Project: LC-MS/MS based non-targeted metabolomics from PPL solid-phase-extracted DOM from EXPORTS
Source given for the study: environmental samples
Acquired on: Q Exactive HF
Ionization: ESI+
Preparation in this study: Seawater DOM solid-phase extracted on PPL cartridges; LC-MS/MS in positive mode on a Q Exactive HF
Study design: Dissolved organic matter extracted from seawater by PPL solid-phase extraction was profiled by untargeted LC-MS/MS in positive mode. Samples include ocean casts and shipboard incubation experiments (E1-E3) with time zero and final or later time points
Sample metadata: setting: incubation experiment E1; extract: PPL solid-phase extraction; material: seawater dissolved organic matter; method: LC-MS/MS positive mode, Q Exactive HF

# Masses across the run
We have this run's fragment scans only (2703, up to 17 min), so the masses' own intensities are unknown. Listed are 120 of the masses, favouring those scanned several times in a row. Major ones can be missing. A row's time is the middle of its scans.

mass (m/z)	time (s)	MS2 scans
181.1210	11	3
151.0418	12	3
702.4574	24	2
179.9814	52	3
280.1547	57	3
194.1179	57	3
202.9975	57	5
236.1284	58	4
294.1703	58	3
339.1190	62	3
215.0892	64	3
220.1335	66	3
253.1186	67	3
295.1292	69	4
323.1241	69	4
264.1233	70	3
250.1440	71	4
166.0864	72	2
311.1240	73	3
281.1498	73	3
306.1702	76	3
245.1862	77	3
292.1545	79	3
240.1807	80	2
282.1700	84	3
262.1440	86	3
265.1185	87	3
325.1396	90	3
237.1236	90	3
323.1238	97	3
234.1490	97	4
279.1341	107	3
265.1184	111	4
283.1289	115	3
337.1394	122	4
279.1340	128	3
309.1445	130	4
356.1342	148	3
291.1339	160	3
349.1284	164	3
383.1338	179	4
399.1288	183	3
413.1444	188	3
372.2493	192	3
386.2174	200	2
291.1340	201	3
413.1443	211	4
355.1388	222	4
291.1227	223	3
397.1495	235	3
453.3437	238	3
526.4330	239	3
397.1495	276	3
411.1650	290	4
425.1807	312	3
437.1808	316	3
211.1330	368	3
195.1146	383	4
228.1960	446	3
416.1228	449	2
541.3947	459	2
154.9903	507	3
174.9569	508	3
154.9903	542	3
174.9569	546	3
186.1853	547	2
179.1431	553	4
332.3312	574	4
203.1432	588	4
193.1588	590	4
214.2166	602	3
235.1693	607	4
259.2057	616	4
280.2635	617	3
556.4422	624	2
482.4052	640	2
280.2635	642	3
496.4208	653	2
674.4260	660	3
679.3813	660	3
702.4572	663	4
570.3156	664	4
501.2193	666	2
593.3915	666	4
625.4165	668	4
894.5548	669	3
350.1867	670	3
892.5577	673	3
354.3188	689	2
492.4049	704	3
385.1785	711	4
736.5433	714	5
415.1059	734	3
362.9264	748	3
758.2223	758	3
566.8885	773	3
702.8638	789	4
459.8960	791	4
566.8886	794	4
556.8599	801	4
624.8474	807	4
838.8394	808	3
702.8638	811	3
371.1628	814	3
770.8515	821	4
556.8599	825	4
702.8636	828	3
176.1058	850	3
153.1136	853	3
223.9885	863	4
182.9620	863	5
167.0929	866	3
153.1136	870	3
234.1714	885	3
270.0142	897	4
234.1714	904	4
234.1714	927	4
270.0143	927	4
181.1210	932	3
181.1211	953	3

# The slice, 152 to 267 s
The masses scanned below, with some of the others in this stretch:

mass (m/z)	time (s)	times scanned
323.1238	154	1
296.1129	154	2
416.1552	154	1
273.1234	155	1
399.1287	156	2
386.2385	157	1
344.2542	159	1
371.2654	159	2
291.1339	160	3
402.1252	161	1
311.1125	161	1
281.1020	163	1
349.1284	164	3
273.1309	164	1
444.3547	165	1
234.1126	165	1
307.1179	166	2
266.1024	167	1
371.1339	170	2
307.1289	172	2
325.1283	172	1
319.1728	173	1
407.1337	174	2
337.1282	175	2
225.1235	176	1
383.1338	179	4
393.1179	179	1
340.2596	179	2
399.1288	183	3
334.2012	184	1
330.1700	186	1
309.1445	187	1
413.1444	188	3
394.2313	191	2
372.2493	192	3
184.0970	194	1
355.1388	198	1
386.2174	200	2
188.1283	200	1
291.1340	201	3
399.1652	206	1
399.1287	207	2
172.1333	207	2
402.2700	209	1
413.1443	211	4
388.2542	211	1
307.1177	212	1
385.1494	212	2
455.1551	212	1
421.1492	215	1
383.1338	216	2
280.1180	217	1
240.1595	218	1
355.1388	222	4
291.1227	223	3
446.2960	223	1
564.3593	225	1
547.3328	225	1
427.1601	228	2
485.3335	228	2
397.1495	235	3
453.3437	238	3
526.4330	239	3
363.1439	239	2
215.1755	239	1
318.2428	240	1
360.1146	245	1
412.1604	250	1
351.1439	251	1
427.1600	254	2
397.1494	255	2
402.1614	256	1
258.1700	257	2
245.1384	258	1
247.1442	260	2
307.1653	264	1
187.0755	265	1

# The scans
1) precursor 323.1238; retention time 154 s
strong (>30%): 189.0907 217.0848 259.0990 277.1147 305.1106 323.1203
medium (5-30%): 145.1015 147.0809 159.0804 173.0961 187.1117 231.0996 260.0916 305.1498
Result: Low-mass fragments fit 145.1015 C11H13+.

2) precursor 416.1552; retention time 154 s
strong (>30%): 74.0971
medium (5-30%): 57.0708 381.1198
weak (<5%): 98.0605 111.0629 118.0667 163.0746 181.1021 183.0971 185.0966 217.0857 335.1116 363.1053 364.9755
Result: Ion formula probably C18H26NO10+. This ion alone may not settle the call.
Fragment ions: 381.1198 C18H21O9+ (H2O + NH3 lost) | 57.0708 C4H9+

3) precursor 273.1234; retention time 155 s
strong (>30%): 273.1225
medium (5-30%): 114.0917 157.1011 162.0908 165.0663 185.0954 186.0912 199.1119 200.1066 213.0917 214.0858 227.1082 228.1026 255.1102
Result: Losses from the precursor: CH3NO to 228.1026. Low-mass fragments fit 114.0917 C6H12NO+.

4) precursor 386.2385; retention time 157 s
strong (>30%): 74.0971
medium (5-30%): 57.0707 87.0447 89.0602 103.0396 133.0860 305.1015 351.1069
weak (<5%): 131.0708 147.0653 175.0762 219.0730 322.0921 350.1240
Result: Ion formula probably C16H36NO9+.
Fragment ions: 133.0860 C6H13O3+ | 103.0396 C4H7O3+ | 89.0602 C4H9O2+ | 87.0447 C4H7O2+ | 57.0707 C4H9+

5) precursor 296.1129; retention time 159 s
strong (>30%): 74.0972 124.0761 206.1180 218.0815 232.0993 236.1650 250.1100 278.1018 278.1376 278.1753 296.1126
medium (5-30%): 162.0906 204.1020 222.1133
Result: Composition C14H18NO6+; not identified further.
Fragment ions: 296.1126 C14H18NO6+ precursor | 222.1133 C12H16NO3+ (C2H2O3 lost) | 218.0815 C12H12NO3+ (C2H6O3 lost) | 206.1180 C12H16NO2+ (C2H2O4 lost) | 204.1020 C12H14NO2+ (C2H4O4 lost) | 124.0761 C7H10NO+ | 74.0972 C4H12N+
Candidates for C14H17NO6 [M+H]+, with the chance of each: 0.14 O=C(O)CCC(C(=O)O)N1C(=O)C2C3CCC(C3)C2C1=O | 0.86 other

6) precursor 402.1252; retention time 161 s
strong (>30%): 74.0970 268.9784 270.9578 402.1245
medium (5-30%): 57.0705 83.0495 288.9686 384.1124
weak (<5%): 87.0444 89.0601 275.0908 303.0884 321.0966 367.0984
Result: Low-mass fragments fit 83.0495 C5H7O+, 74.0970 C4H12N+, 57.0705 C4H9+.

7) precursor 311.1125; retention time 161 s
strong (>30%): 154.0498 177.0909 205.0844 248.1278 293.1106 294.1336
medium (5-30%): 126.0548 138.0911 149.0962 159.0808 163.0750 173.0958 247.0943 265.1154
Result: C15H19O7+; most likely C15H18O7 as [M+H]+. No structure assigned.
Fragment ions: 177.0909 C11H13O2+ | 173.0958 C12H13O+ | 163.0750 C10H11O2+ | 159.0808 C11H11O+ | 149.0962 C10H13O+

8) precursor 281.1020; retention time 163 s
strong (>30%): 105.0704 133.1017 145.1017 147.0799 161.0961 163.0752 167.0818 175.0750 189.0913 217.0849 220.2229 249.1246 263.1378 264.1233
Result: C14H17O6+; most likely C14H16O6 as [M+H]+. No structure assigned.
Fragment ions: 189.0913 C12H13O2+ (C2H4O4 lost) | 175.0750 C11H11O2+ | 163.0752 C10H11O2+ | 161.0961 C11H13O+ | 145.1017 C11H13+ | 133.1017 C10H13+ | 105.0704 C8H9+
Candidates for C14H16O6 [M+H]+, with the chance of each: 0.12 CC12COC(=O)C1(O)C1CC3(CC(=O)O1)C2=CCC3O | 0.05 CC12OC3(C)C4C(=O)OC1C1(C)OC4(C)C3C(=O)OC21 | 0.05 CC12OC3(C)C4OC(=O)C1C1(C)OC4(C)C3C(=O)OC21 | 0.78 other

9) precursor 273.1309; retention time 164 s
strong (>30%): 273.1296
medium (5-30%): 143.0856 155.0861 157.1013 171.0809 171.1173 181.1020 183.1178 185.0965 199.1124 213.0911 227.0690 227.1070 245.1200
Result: Low-mass fragments fit 171.1173 C13H15+, 157.1013 C12H13+, 155.0861 C12H11+, 143.0856 C11H11+.

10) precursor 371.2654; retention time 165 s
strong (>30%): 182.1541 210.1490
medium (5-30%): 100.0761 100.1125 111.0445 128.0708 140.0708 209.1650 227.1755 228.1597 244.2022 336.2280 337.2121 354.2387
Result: Likely N'-[6-[(6-amino-6-oxohexanoyl)amino]hexyl]hexanediamide, NC(=O)CCCCC(=O)NCCCCCCNC(=O)CCCCC(N)=O (C18H34N4O4, [M+H]+).
Fragment ions: 244.2022 C12H26N3O2+ (piece *NCCCCCCNC(=O)CCCCC(N)=O) | 228.1597 C12H22NO3+ | 227.1755 C12H23N2O2+ (piece *CCCCCCNC(=O)CCCCC(N)=O) | 210.1490 C12H20NO2+ | 209.1650 C12H21N2O+ | 182.1541 C11H20NO+ | 140.0708 C7H10NO2+ | 128.0708 C6H10NO2+ (piece *C(=O)CCCCC(N)=O) | 111.0445 C6H7O2+ | 100.1125 C6H14N+ | 100.0761 C5H10NO+ (piece *CCCCC(N)=O)
Candidates for C18H34N4O4 [M+H]+, with the chance of each: 0.76 N'-[6-[(6-amino-6-oxohexanoyl)amino]hexyl]hexanediamide, NC(=O)CCCCC(=O)NCCCCCCNC(=O)CCCCC(N)=O | 0.24 other

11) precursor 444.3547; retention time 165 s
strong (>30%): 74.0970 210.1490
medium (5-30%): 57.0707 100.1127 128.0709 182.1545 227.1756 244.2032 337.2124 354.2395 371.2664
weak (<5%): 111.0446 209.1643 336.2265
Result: Low-mass fragments fit 128.0709 C6H10NO2+, 100.1127 C6H14N+, 74.0970 C4H12N+.

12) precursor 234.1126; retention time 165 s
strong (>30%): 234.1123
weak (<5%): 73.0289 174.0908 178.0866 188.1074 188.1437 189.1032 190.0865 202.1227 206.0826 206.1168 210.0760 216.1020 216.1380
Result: Composition C13H16NO3+; not identified further. A better scan would help confirm this.

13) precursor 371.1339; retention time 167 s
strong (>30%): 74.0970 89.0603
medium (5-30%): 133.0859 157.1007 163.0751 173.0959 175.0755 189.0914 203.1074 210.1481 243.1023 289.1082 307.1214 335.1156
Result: Composition C17H23O9+; not identified further.
Fragment ions: 289.1082 C16H17O5+ | 243.1023 C15H15O3+ | 203.1074 C13H15O2+ | 189.0914 C12H13O2+ | 175.0755 C11H11O2+ | 173.0959 C12H13O+ | 163.0751 C10H11O2+ | 157.1007 C12H13+ | 133.0859 C6H13O3+ | 89.0603 C4H9O2+

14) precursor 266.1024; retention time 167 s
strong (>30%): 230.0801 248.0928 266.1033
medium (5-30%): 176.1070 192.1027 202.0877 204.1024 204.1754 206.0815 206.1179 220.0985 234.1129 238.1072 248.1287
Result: Composition C13H16NO5+; not identified further.
Fragment ions: 266.1033 C13H16NO5+ precursor | 248.0928 C13H14NO4+ (H2O lost) | 238.1072 C12H16NO4+ (CO lost) | 220.0985 C12H14NO3+ (CH2O2 lost) | 206.0815 C11H12NO3+ (C2H4O2 lost) | 204.1024 C12H14NO2+ (CH2O3 lost) | 202.0877 C12H12NO2+ (CH2O2 + H2O lost) | 192.1027 C11H14NO2+ (C2H2O3 lost) | 176.1070 C11H14NO+ (C2H2O4 lost)

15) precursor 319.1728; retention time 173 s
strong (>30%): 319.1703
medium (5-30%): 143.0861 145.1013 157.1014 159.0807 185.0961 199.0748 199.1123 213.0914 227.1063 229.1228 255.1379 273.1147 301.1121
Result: Likely calcium adduct ion: CaC13H31N2O2S+.

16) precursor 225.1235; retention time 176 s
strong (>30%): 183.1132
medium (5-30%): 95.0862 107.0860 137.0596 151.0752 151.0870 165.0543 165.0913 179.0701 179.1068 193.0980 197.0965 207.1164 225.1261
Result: Composition C11H17N2O3+; not identified further.
Fragment ions: 225.1261 C11H17N2O3+ precursor | 193.0980 C10H13N2O2+ (CH4O lost) | 183.1132 C9H15N2O2+ (C2H2O lost) | 179.0701 C10H11O3+ (CH6N2 lost) | 165.0913 C10H13O2+ (CH4N2O lost) | 165.0543 C9H9O3+ (C2H8N2 lost) | 151.0870 C8H11N2O+ (C3H6O2 lost) | 151.0752 C9H11O2+ (C2H6N2O lost) | 137.0596 C8H9O2+ (C3H8N2O lost) | 107.0860 C8H11+ | 95.0862 C7H11+

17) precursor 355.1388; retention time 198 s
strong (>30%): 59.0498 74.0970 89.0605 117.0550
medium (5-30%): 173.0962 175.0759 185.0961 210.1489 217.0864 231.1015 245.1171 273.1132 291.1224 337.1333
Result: C17H23O8+; most likely C17H22O8 as [M+H]+. No structure assigned.
Fragment ions: 273.1132 C16H17O4+ | 245.1171 C15H17O3+ | 231.1015 C14H15O3+ | 217.0864 C13H13O3+ | 185.0961 C13H13O+ | 175.0759 C11H11O2+ | 173.0962 C12H13O+ | 117.0550 C5H9O3+ | 89.0605 C4H9O2+ | 59.0498 C3H7O+

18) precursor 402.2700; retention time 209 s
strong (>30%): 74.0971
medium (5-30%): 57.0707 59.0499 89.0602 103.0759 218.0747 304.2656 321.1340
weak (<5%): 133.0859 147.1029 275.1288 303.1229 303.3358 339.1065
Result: Composition C17H40NO9+; not identified further. Class: Organooxygen compounds.
Fragment ions: 133.0859 C6H13O3+ | 103.0759 C5H11O2+ | 89.0602 C4H9O2+ | 59.0499 C3H7O+ | 57.0707 C4H9+

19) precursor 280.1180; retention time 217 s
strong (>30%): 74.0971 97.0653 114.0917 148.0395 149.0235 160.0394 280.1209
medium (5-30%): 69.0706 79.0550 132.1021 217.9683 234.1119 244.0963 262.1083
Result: [M+H]+ of C14H17NO5; best candidate, uncertain: 2-(5-carboxypentylcarbamoyl)benzoic acid, O=C(O)CCCCCNC(=O)c1ccccc1C(=O)O. Class: Benzene and substituted derivatives.
Fragment ions: 280.1209 C14H18NO5+ precursor | 262.1083 C14H16NO4+ (H2O lost) | 160.0394 C9H6NO2+ | 149.0235 C8H5O3+ | 148.0395 C8H6NO2+ | 132.1021 C6H14NO2+ | 114.0917 C6H12NO+ | 97.0653 C6H9O+ | 79.0550 C6H7+ | 74.0971 C4H12N+ | 69.0706 C5H9+
Candidates for C14H17NO5 [M+H]+, with the chance of each: 0.51 2-(5-carboxypentylcarbamoyl)benzoic acid, O=C(O)CCCCCNC(=O)c1ccccc1C(=O)O | 0.49 other

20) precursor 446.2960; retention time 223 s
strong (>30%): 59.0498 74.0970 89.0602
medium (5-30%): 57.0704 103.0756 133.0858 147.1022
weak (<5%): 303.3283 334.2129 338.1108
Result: Composition C19H44NO10+; not identified further. Class: Organooxygen compounds.
Fragment ions: 147.1022 C7H15O3+ | 133.0858 C6H13O3+ | 103.0756 C5H11O2+ | 89.0602 C4H9O2+ | 59.0498 C3H7O+ | 57.0704 C4H9+

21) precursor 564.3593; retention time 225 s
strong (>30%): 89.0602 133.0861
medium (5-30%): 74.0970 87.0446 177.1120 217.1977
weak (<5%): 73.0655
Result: Composition C24H54NO13+; not identified further. Class: Organooxygen compounds.
Fragment ions: 177.1120 C8H17O4+ | 133.0861 C6H13O3+ | 89.0602 C4H9O2+ | 87.0446 C4H7O2+

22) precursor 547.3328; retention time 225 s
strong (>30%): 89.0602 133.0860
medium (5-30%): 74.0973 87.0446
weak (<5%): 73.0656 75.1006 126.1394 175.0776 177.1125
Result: Likely dodecaethylene glycol, OCCOCCOCCOCCOCCOCCOCCOCCOCCOCCOCCOCCO (C24H50O13, [M+H]+). Class: Organooxygen compounds.
Fragment ions: 177.1125 C8H17O4+ (piece *CCOCCOCCOCCO) | 133.0860 C6H13O3+ (piece *CCOCCOCCO) | 89.0602 C4H9O2+ (piece *CCOCCO) | 87.0446 C4H7O2+
Candidates for C24H50O13 [M+H]+, with the chance of each: 0.83 dodecaethylene glycol, OCCOCCOCCOCCOCCOCCOCCOCCOCCOCCOCCOCCO | 0.17 other

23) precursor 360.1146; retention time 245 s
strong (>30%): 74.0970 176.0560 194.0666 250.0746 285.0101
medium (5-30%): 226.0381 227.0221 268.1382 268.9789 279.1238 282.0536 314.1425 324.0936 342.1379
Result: Losses from the precursor: 2 H2O to 324.0936. Formula candidates: C12H26NO7S2+, score 0.67. If C12H26NO7S2+: assigned ions: 324.0936 C12H22NO5S2+, 250.0746 C9H16NO5S+, 227.0221 C6H11O7S+, 226.0381 C6H12NO6S+, 74.0970 C4H12N+.

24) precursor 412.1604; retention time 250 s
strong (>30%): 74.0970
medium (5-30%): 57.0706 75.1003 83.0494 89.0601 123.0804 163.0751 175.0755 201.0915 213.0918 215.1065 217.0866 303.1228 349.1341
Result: Ion formula probably C19H26NO9+.
Fragment ions: 303.1228 C17H19O5+ | 217.0866 C13H13O3+ | 215.1065 C14H15O2+ | 213.0918 C14H13O2+ | 201.0915 C13H13O2+ | 175.0755 C11H11O2+ | 163.0751 C10H11O2+ | 123.0804 C8H11O+ | 89.0601 C4H9O2+ | 83.0494 C5H7O+ | 57.0706 C4H9+

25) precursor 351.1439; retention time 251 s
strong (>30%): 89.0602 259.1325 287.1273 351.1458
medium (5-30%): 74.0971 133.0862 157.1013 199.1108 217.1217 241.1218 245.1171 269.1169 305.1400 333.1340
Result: C18H23O7+; most likely C18H22O7 as [M+H]+. No structure assigned.
Fragment ions: 351.1458 C18H23O7+ precursor | 333.1340 C18H21O6+ (H2O lost) | 305.1400 C17H21O5+ (CH2O2 lost) | 245.1171 C15H17O3+ | 157.1013 C12H13+ | 133.0862 C6H13O3+ | 89.0602 C4H9O2+

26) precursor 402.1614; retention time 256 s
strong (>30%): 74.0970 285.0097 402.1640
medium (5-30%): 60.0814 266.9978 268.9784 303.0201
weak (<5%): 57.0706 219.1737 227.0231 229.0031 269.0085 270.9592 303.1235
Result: Likely siloxane background ion.

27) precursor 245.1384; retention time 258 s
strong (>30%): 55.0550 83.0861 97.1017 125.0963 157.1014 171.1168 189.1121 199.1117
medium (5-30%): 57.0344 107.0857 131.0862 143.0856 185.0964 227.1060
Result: Composition C12H21O5+; not identified further.
Fragment ions: 189.1121 C9H17O4+ (C3H4O lost) | 143.0856 C11H11+ | 131.0862 C10H11+ | 125.0963 C8H13O+ | 107.0857 C8H11+ | 97.1017 C7H13+ | 83.0861 C6H11+ | 57.0344 C3H5O+ | 55.0550 C4H7+

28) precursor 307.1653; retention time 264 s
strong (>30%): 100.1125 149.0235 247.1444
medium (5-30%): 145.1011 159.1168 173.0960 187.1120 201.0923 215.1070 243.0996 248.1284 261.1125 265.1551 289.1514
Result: C16H23N2O4+; most likely C16H22N2O4 as [M+H]+. No structure assigned. Class: Benzene and substituted derivatives.
Fragment ions: 265.1551 C14H21N2O3+ (C2H2O lost) | 261.1125 C15H17O4+ (CH6N2 lost) | 248.1284 C14H18NO3+ (C2H5NO lost) | 247.1444 C14H19N2O2+ (C2H4O2 lost) | 215.1070 C14H15O2+ (C2H8N2O2 lost) | 201.0923 C13H13O2+ | 187.1120 C13H15O+ | 173.0960 C12H13O+ | 159.1168 C12H15+ | 149.0235 C8H5O3+ | 145.1011 C11H13+ | 100.1125 C6H14N+

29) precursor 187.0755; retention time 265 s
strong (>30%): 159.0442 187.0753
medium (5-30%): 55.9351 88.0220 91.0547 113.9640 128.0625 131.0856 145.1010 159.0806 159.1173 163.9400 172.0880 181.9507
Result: Composition C12H11O2+; not identified further.
Fragment ions: 187.0753 C12H11O2+ precursor | 159.0806 C11H11O+ (CO lost) | 159.0442 C10H7O2+ (C2H4 lost) | 131.0856 C10H11+ (C2O2 lost) | 128.0625 C10H8+• | 91.0547 C7H7+ (C5H4O2 lost)

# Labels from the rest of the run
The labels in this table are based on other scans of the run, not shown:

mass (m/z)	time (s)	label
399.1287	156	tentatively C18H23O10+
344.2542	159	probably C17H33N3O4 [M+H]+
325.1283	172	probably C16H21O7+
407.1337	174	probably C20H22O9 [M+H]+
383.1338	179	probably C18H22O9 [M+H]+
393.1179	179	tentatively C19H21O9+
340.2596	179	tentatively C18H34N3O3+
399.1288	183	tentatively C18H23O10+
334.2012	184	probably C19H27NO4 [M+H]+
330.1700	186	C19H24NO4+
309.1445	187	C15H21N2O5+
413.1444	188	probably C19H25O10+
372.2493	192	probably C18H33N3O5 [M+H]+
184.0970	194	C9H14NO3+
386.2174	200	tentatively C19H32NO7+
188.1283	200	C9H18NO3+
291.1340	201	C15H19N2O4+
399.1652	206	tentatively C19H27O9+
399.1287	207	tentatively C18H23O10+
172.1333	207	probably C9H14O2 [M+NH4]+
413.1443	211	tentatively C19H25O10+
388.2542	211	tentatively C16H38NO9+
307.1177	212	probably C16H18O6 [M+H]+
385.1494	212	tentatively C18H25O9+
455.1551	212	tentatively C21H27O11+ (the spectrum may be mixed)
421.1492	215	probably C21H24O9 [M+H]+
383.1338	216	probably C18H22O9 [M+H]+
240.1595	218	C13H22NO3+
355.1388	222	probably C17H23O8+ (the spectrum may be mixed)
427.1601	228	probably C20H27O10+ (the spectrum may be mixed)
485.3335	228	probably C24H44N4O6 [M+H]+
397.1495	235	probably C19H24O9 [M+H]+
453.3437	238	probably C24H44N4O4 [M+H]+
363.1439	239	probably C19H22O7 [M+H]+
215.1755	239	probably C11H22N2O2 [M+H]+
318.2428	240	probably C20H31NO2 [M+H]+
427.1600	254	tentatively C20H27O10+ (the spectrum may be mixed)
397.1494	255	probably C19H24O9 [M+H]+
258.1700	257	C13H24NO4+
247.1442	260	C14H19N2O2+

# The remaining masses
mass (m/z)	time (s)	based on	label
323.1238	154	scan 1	unknown
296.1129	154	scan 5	C14H18NO6+
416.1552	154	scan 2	tentatively C18H26NO10+
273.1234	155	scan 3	unknown
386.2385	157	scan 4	tentatively C16H36NO9+
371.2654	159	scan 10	likely N'-[6-[(6-amino-6-oxohexanoyl)amino]hexyl]hexanediamide, C18H34N4O4 [M+H]+, usually a lab contaminant
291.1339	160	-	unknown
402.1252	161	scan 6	unknown
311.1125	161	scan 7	probably C15H18O7 [M+H]+
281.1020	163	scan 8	probably C14H16O6 [M+H]+
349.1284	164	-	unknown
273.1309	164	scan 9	unknown
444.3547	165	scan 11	unknown
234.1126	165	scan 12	probably C13H16NO3+
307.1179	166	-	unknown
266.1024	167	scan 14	C13H16NO5+
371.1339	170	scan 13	C17H23O9+
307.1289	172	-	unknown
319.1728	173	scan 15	probably a calcium adduct ion
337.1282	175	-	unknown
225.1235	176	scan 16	C11H17N2O3+
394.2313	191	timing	probably [M+Na]+ of the molecule that gives 372.2493 (C18H33N3O5)
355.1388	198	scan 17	probably C17H22O8 [M+H]+
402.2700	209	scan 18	C17H40NO9+
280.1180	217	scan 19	tentatively 2-(5-carboxypentylcarbamoyl)benzoic acid, C14H17NO5 [M+H]+
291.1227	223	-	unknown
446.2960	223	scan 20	C19H44NO10+
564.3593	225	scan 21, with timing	probably [M+NH4]+ of the molecule that gives 547.3328 (likely dodecaethylene glycol), usually a lab contaminant
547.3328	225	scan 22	likely dodecaethylene glycol, C24H50O13 [M+H]+, usually a lab contaminant
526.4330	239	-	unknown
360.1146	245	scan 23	unknown
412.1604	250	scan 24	tentatively C19H26NO9+
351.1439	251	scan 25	probably C18H22O7 [M+H]+
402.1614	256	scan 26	probably a siloxane background ion
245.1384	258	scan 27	C12H21O5+
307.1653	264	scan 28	probably C16H22N2O4 [M+H]+
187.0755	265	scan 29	C12H11O2+

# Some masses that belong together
- At 192 s, 2 masses probably come from one molecule, C18H33N3O5: 372.2493 [M+H]+ and 394.2313 [M+Na]+.
- At 225 s, 2 masses probably come from one molecule, likely dodecaethylene glycol (C24H50O13), usually a lab contaminant: 547.3328 [M+H]+ and 564.3593 [M+NH4]+.